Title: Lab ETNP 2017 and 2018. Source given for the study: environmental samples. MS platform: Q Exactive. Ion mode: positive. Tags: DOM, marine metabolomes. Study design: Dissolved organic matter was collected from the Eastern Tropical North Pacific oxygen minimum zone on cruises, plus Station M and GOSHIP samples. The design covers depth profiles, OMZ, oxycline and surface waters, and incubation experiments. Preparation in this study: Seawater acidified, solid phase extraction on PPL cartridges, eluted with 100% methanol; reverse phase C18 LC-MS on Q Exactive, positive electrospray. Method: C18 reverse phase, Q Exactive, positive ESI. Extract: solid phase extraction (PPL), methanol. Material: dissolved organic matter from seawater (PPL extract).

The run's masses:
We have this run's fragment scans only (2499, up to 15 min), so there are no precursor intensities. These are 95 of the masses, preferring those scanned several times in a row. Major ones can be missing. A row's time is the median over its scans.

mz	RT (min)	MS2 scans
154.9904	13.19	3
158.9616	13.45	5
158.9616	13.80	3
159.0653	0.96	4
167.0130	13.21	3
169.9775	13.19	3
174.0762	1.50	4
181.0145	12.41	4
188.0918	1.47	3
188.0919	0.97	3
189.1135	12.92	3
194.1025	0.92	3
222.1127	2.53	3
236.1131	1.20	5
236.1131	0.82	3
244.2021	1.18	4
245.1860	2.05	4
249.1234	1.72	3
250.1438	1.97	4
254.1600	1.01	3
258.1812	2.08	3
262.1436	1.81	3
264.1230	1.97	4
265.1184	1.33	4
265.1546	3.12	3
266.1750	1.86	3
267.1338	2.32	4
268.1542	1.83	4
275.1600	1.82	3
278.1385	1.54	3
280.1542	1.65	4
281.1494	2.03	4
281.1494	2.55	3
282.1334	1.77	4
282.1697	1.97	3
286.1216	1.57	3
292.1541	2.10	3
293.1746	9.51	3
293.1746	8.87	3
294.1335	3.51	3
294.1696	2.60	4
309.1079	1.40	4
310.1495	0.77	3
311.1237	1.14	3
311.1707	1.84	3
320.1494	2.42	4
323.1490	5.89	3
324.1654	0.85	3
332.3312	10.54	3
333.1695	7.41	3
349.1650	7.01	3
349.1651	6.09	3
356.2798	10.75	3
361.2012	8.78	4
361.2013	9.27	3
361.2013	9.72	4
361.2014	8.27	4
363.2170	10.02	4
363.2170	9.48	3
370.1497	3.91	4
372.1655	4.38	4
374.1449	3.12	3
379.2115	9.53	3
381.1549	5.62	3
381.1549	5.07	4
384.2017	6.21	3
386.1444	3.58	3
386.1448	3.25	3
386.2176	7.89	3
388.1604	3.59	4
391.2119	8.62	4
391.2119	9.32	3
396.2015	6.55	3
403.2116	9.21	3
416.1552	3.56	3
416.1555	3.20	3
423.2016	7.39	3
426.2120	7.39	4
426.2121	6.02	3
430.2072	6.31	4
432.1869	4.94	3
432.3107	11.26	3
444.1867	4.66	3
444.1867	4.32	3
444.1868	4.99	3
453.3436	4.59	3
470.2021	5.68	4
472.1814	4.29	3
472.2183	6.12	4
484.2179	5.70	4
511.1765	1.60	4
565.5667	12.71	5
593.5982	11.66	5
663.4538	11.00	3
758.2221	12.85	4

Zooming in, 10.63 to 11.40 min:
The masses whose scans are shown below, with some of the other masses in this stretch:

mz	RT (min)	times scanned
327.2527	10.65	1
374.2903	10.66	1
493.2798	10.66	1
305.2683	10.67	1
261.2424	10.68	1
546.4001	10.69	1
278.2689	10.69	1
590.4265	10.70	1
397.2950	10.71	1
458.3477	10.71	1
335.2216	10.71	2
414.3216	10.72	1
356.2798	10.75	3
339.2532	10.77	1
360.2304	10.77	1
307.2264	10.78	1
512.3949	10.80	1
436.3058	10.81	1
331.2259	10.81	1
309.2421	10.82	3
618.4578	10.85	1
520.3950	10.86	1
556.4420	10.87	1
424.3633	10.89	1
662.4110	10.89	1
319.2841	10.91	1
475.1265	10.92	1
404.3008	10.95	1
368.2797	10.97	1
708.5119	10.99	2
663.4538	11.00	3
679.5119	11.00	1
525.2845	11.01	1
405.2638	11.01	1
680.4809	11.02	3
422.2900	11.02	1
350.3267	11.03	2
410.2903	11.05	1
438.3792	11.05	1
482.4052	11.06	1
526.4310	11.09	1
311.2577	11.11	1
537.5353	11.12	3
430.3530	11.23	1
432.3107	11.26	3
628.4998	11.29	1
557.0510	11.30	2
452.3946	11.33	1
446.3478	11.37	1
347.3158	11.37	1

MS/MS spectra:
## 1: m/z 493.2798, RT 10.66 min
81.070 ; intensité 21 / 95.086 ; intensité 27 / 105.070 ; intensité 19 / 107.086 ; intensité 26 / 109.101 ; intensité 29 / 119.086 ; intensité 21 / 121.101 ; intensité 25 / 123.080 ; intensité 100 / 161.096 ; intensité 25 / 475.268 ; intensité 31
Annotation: Composition C27H41O8+; not identified further. Confidence 1.00.
Assigned peaks: 475.268 = C27H39O7+ (H2O lost); 161.096 = C11H13O+; 123.080 = C8H11O+; 121.101 = C9H13+; 119.086 = C9H11+; 109.101 = C8H13+; 107.086 = C8H11+; 105.070 = C8H9+; 95.086 = C7H11+; 81.070 = C6H9+

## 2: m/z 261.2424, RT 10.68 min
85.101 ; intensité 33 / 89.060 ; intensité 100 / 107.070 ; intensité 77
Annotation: Likely 2-(2-undecoxyethoxy)ethanol, CCCCCCCCCCCOCCOCCO or a close isomer (C15H32O3, [M+H]+). Confidence 0.71. Class: Organooxygen compounds.
Assigned peaks: 107.070 = C4H11O3+; 85.101 = C6H13+

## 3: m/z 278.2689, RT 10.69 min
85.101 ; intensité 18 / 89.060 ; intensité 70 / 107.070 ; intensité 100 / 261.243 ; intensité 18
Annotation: Elutes with scan 2, and together they fit one molecule, C15H32O3, as [M+H]+ there and [M+NH4]+ here. So this ion is probably C15H36NO3+.
Assigned peaks: 261.243 = C15H33O3+ (NH3 lost); 107.070 = C4H11O3+; 85.101 = C6H13+
Chance of each structure for C15H32O3 [M+NH4]+: 2-(2-undecoxyethoxy)ethanol, CCCCCCCCCCCOCCOCCO: 0.40; 2-[2-(9-methyldecoxy)ethoxy]ethanol, CC(C)CCCCCCCCOCCOCCO: 0.05; other: 0.55

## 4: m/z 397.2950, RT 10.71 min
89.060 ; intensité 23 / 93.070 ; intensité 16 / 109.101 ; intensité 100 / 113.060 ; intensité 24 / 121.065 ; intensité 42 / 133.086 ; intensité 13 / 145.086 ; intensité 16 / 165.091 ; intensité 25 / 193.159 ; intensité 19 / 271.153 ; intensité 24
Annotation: Ion C23H41O5+, likely [M+H]+ of C23H40O5; structure open. Confidence 0.86.
Assigned peaks: 271.153 = C14H23O5+; 193.159 = C13H21O+; 165.091 = C10H13O2+; 121.065 = C8H9O+; 113.060 = C6H9O2+; 109.101 = C8H13+; 93.070 = C7H9+
Chance of each structure for C23H40O5 [M+H]+: nonoxynol 4, CCCCCCCCCc1ccc(OCCOCCOCCOCCO)cc1: 0.22; other: 0.78

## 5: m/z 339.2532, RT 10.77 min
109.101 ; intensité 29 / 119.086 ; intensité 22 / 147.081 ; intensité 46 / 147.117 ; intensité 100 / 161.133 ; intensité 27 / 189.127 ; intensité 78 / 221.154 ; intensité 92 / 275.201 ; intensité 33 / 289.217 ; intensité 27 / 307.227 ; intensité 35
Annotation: Composition C20H35O4+; not identified further. Confidence 1.00.
Assigned peaks: 307.227 = C19H31O3+ (CH4O lost); 289.217 = C19H29O2+; 275.201 = C18H27O2+; 221.154 = C14H21O2+; 161.133 = C12H17+; 147.117 = C11H15+; 147.081 = C10H11O+; 119.086 = C9H11+; 109.101 = C8H13+

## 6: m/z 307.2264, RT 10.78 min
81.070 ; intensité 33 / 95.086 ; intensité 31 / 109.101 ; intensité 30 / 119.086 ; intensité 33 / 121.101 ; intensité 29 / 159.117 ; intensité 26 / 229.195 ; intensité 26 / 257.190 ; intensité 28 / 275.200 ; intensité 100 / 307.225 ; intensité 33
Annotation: Composition C19H31O3+; not identified further. Confidence 1.00.
Assigned peaks: 307.225 = C19H31O3+ precursor; 275.200 = C18H27O2+ (CH4O lost); 257.190 = C18H25O+; 229.195 = C17H25+ (C2H6O3 lost); 159.117 = C12H15+; 121.101 = C9H13+; 119.086 = C9H11+; 109.101 = C8H13+; 95.086 = C7H11+; 81.070 = C6H9+

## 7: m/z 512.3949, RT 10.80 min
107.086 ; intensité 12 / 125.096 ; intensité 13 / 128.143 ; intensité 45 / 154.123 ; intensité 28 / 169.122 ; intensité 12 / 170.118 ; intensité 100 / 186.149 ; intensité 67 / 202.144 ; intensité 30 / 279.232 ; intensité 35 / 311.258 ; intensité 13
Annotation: Composition C29H54NO6+; not identified further. Confidence 0.97.
Assigned peaks: 311.258 = C19H35O3+; 279.232 = C18H31O2+; 202.144 = C10H20NO3+; 186.149 = C10H20NO2+; 170.118 = C9H16NO2+; 169.122 = C10H17O2+; 154.123 = C9H16NO+; 128.143 = C8H18N+; 125.096 = C8H13O+; 107.086 = C8H11+

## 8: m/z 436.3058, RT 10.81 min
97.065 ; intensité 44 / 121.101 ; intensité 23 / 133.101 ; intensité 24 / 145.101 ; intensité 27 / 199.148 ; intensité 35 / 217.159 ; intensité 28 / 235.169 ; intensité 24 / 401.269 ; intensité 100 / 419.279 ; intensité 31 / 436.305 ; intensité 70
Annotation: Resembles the [M+NH4]+ spectrum of 12-Ketolithocholic acid (CC(CCC(=O)O)C1CCC2C3CCC4CC(O)CCC4(C)C3CC(=O)C12C, m/z 408.3108); the precursor differs by +CO. 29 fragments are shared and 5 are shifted. Formula C25H38O5, [M+NH4]+. Treat the relationship as a lead only.
Assigned peaks: 436.305 = C25H42NO5+ precursor; 419.279 = C25H39O5+ (NH3 lost); 401.269 = C25H37O4+ (H2O + NH3 lost); 199.148 = C15H19+; 121.101 = C9H13+; 97.065 = C6H9O+

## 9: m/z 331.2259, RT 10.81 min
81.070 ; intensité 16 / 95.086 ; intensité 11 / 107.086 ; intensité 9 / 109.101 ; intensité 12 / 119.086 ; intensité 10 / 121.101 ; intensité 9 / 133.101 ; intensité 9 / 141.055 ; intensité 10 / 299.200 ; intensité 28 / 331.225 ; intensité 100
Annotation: Composition C21H31O3+; not identified further. Confidence 0.98.
Assigned peaks: 331.225 = C21H31O3+ precursor; 299.200 = C20H27O2+ (CH4O lost); 141.055 = C7H9O3+; 121.101 = C9H13+; 119.086 = C9H11+; 109.101 = C8H13+; 107.086 = C8H11+; 95.086 = C7H11+; 81.070 = C6H9+

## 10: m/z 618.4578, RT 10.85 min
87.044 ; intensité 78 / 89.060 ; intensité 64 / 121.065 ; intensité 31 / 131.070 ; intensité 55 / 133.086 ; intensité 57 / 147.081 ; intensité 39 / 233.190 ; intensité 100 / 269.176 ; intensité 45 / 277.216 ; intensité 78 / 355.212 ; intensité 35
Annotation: Composition C33H64NO9+; not identified further. Confidence 0.97.
Assigned peaks: 277.216 = C18H29O2+; 269.176 = C15H25O4+; 233.190 = C16H25O+; 147.081 = C10H11O+; 131.070 = C6H11O3+; 121.065 = C8H9O+; 87.044 = C4H7O2+

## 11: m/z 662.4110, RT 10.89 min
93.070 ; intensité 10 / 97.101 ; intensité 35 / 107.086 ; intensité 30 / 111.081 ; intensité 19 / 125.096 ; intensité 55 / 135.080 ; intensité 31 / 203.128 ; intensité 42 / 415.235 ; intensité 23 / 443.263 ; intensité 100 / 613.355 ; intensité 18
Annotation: Ion C33H60NO12+, likely [M+NH4]+ of C33H56O12; structure open. Confidence 0.95.
Assigned peaks: 443.263 = C23H39O8+; 203.128 = C10H19O4+; 135.080 = C9H11O+; 125.096 = C8H13O+; 111.081 = C7H11O+; 107.086 = C8H11+; 97.101 = C7H13+; 93.070 = C7H9+
Chance of each structure for C33H56O12 [M+NH4]+: COC(=O)CCCCCCCC(=O)OCC(COC(=O)CCCCCCCC(=O)OC)OC(=O)CCCCCCCC(=O)OC (in silico): 0.17; other: 0.83

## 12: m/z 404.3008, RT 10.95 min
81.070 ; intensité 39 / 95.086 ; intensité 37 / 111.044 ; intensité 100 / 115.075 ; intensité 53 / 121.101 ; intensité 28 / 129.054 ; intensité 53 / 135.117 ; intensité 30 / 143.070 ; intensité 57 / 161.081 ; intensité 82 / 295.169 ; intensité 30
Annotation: Ion C21H42NO6+, likely [M+NH4]+ of C21H38O6; structure open. Confidence 0.95.
Assigned peaks: 161.081 = C7H13O4+; 143.070 = C7H11O3+; 135.117 = C10H15+; 129.054 = C6H9O3+; 121.101 = C9H13+; 115.075 = C6H11O2+; 111.044 = C6H7O2+; 95.086 = C7H11+; 81.070 = C6H9+

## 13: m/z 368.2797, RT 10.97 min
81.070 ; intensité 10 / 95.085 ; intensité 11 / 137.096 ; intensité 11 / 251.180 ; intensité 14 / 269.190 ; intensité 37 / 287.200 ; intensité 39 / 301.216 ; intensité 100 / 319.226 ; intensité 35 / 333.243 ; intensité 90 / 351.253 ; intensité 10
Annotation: Ion C21H38NO4+, likely [M+NH4]+ of C21H34O4; structure open. Confidence 0.99.
Assigned peaks: 351.253 = C21H35O4+ (NH3 lost); 333.243 = C21H33O3+ (H2O + NH3 lost); 319.226 = C20H31O3+; 301.216 = C20H29O2+; 287.200 = C19H27O2+; 269.190 = C19H25O+; 251.180 = C19H23+; 137.096 = C9H13O+; 95.085 = C7H11+; 81.070 = C6H9+

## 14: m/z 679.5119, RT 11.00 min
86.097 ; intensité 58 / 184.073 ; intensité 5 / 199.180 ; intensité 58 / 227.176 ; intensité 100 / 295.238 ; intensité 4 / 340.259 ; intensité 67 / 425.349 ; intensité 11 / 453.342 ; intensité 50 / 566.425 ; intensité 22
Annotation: Composition C36H67N6O6+; not identified further. Confidence 0.99. Class: Carboxylic acids and derivatives.
Assigned peaks: 453.342 = C24H45N4O4+; 425.349 = C23H45N4O3+; 340.259 = C18H34N3O3+; 295.238 = C17H31N2O2+; 227.176 = C12H23N2O2+; 199.180 = C11H23N2O+; 86.097 = C5H12N+

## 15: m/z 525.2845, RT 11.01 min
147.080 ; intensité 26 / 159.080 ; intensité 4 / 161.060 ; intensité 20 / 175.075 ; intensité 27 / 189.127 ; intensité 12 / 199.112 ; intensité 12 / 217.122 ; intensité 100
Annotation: Precursor ion composition C31H41O7+; no structure assigned.
Assigned peaks: 217.122 = C14H17O2+; 199.112 = C14H15O+; 189.127 = C13H17O+; 175.075 = C11H11O2+; 161.060 = C10H9O2+; 159.080 = C11H11O+; 147.080 = C10H11O+

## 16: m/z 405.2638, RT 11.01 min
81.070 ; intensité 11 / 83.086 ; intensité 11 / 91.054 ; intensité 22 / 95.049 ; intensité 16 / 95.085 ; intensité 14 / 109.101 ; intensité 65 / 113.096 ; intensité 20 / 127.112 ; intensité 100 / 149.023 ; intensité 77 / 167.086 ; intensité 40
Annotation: Ion C24H37O5+, likely [M+H]+ of C24H36O5; structure open. Confidence 0.90.
Assigned peaks: 167.086 = C13H11+; 149.023 = C8H5O3+; 127.112 = C8H15O+; 113.096 = C7H13O+; 109.101 = C8H13+; 95.085 = C7H11+; 95.049 = C6H7O+; 91.054 = C7H7+; 83.086 = C6H11+; 81.070 = C6H9+

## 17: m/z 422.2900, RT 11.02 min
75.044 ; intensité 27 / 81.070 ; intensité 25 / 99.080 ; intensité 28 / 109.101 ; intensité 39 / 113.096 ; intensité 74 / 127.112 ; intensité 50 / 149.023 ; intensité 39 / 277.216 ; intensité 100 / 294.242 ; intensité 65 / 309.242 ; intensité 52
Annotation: Appears at about the same time as scan 16, and together they fit one molecule, C24H36O5, as [M+H]+ there and [M+NH4]+ here. The ion is then C24H40NO5+.
Assigned peaks: 309.242 = C19H33O3+; 294.242 = C18H32NO2+; 277.216 = C18H29O2+; 149.023 = C8H5O3+; 127.112 = C8H15O+; 113.096 = C7H13O+; 109.101 = C8H13+; 99.080 = C6H11O+; 81.070 = C6H9+; 75.044 = C3H7O2+

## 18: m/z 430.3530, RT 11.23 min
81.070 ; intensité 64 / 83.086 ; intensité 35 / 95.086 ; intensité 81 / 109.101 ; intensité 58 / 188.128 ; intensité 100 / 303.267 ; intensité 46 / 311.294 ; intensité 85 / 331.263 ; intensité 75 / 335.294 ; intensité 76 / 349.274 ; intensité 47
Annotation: Composition C24H48NO5+; not identified further. Confidence 1.00.
Assigned peaks: 349.274 = C22H37O3+; 335.294 = C22H39O2+; 331.263 = C22H35O2+; 311.294 = C20H39O2+; 303.267 = C21H35O+; 188.128 = C9H18NO3+; 109.101 = C8H13+; 95.086 = C7H11+; 83.086 = C6H11+; 81.070 = C6H9+

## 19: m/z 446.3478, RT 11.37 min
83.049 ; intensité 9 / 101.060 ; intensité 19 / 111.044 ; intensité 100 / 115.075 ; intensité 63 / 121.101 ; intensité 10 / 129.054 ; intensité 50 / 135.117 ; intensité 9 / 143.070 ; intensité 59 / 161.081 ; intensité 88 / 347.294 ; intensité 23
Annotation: Ion C24H48NO6+, likely [M+NH4]+ of C24H44O6; structure open. Confidence 0.98. Class: Fatty Acyls.
Assigned peaks: 347.294 = C23H39O2+; 161.081 = C7H13O4+; 143.070 = C7H11O3+; 135.117 = C10H15+; 129.054 = C6H9O3+; 121.101 = C9H13+; 115.075 = C6H11O2+; 111.044 = C6H7O2+; 101.060 = C5H9O2+; 83.049 = C5H7O+

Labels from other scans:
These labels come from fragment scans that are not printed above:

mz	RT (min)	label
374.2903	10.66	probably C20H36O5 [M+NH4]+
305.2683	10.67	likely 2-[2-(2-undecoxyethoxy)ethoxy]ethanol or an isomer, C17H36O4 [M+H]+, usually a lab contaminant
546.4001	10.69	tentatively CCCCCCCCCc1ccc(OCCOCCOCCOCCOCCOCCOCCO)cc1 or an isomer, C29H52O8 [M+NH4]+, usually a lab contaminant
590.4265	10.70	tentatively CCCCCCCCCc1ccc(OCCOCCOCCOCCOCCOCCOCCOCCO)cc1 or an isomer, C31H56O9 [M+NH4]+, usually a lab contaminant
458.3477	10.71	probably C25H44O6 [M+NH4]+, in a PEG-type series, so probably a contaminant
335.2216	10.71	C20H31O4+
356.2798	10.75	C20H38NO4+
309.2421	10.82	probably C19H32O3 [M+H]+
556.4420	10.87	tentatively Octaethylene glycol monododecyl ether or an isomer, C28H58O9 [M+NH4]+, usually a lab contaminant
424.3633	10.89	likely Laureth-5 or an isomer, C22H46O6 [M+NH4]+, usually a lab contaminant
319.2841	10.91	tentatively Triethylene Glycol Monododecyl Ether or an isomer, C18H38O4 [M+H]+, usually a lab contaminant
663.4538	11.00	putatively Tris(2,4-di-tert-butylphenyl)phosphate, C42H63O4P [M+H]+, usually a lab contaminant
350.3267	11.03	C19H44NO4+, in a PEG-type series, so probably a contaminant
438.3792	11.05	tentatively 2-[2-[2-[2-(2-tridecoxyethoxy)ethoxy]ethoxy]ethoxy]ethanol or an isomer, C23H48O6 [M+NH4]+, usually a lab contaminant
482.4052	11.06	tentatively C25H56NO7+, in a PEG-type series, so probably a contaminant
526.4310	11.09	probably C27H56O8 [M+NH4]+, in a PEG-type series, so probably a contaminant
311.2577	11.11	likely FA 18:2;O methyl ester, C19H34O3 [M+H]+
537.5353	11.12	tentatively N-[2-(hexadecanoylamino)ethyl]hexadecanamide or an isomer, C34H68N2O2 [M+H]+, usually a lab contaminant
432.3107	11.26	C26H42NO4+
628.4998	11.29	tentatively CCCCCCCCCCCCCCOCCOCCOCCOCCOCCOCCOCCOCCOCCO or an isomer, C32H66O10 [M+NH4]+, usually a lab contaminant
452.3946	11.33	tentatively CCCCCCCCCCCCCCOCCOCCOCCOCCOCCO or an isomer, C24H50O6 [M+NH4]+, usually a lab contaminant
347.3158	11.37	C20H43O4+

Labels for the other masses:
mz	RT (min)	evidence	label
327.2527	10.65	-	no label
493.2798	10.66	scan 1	C27H41O8+
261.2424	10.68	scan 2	likely 2-(2-undecoxyethoxy)ethanol or an isomer, C15H32O3 [M+H]+, usually a lab contaminant
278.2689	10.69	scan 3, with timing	probably [M+NH4]+ of the molecule that gives 261.2424 (likely 2-(2-undecoxyethoxy)ethanol or an isomer), usually a lab contaminant
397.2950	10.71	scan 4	probably C23H40O5 [M+H]+
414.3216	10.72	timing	probably [M+NH4]+ of the molecule that gives 397.2950 (C23H40O5)
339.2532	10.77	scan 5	C20H35O4+
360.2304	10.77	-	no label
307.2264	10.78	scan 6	C19H31O3+
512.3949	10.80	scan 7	C29H54NO6+
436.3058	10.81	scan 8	probably C25H38O5 [M+NH4]+
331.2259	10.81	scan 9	C21H31O3+
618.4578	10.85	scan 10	C33H64NO9+
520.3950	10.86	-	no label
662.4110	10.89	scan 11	probably C33H56O12 [M+NH4]+
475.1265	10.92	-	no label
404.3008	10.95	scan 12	probably C21H38O6 [M+NH4]+
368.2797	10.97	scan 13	probably C21H34O4 [M+NH4]+
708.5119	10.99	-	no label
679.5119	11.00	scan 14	C36H67N6O6+
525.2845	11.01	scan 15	C31H41O7+
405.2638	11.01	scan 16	probably C24H36O5 [M+H]+
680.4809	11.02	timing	probably [M+NH4]+ of the molecule that gives 663.4538 (putatively Tris(2,4-di-tert-butylphenyl)phosphate), usually a lab contaminant
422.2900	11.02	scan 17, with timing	probably [M+NH4]+ of the molecule that gives 405.2638 (C24H36O5)
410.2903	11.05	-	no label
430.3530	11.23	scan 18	C24H48NO5+
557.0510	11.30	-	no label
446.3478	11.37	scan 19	probably C24H44O6 [M+NH4]+

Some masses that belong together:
- At 10.68 min, 2 masses probably come from one molecule, likely 2-(2-undecoxyethoxy)ethanol or an isomer (C15H32O3), usually a lab contaminant: 261.2424 [M+H]+ and 278.2689 [M+NH4]+.
- At 10.71 min, 2 masses probably come from one molecule, C23H40O5: 397.2950 [M+H]+ and 414.3216 [M+NH4]+.
- At 11.00 min, 2 masses probably come from one molecule, putatively Tris(2,4-di-tert-butylphenyl)phosphate (C42H63O4P), usually a lab contaminant: 663.4538 [M+H]+ and 680.4809 [M+NH4]+.
- At 11.01 min, 2 masses probably come from one molecule, C24H36O5: 405.2638 [M+H]+ and 422.2900 [M+NH4]+.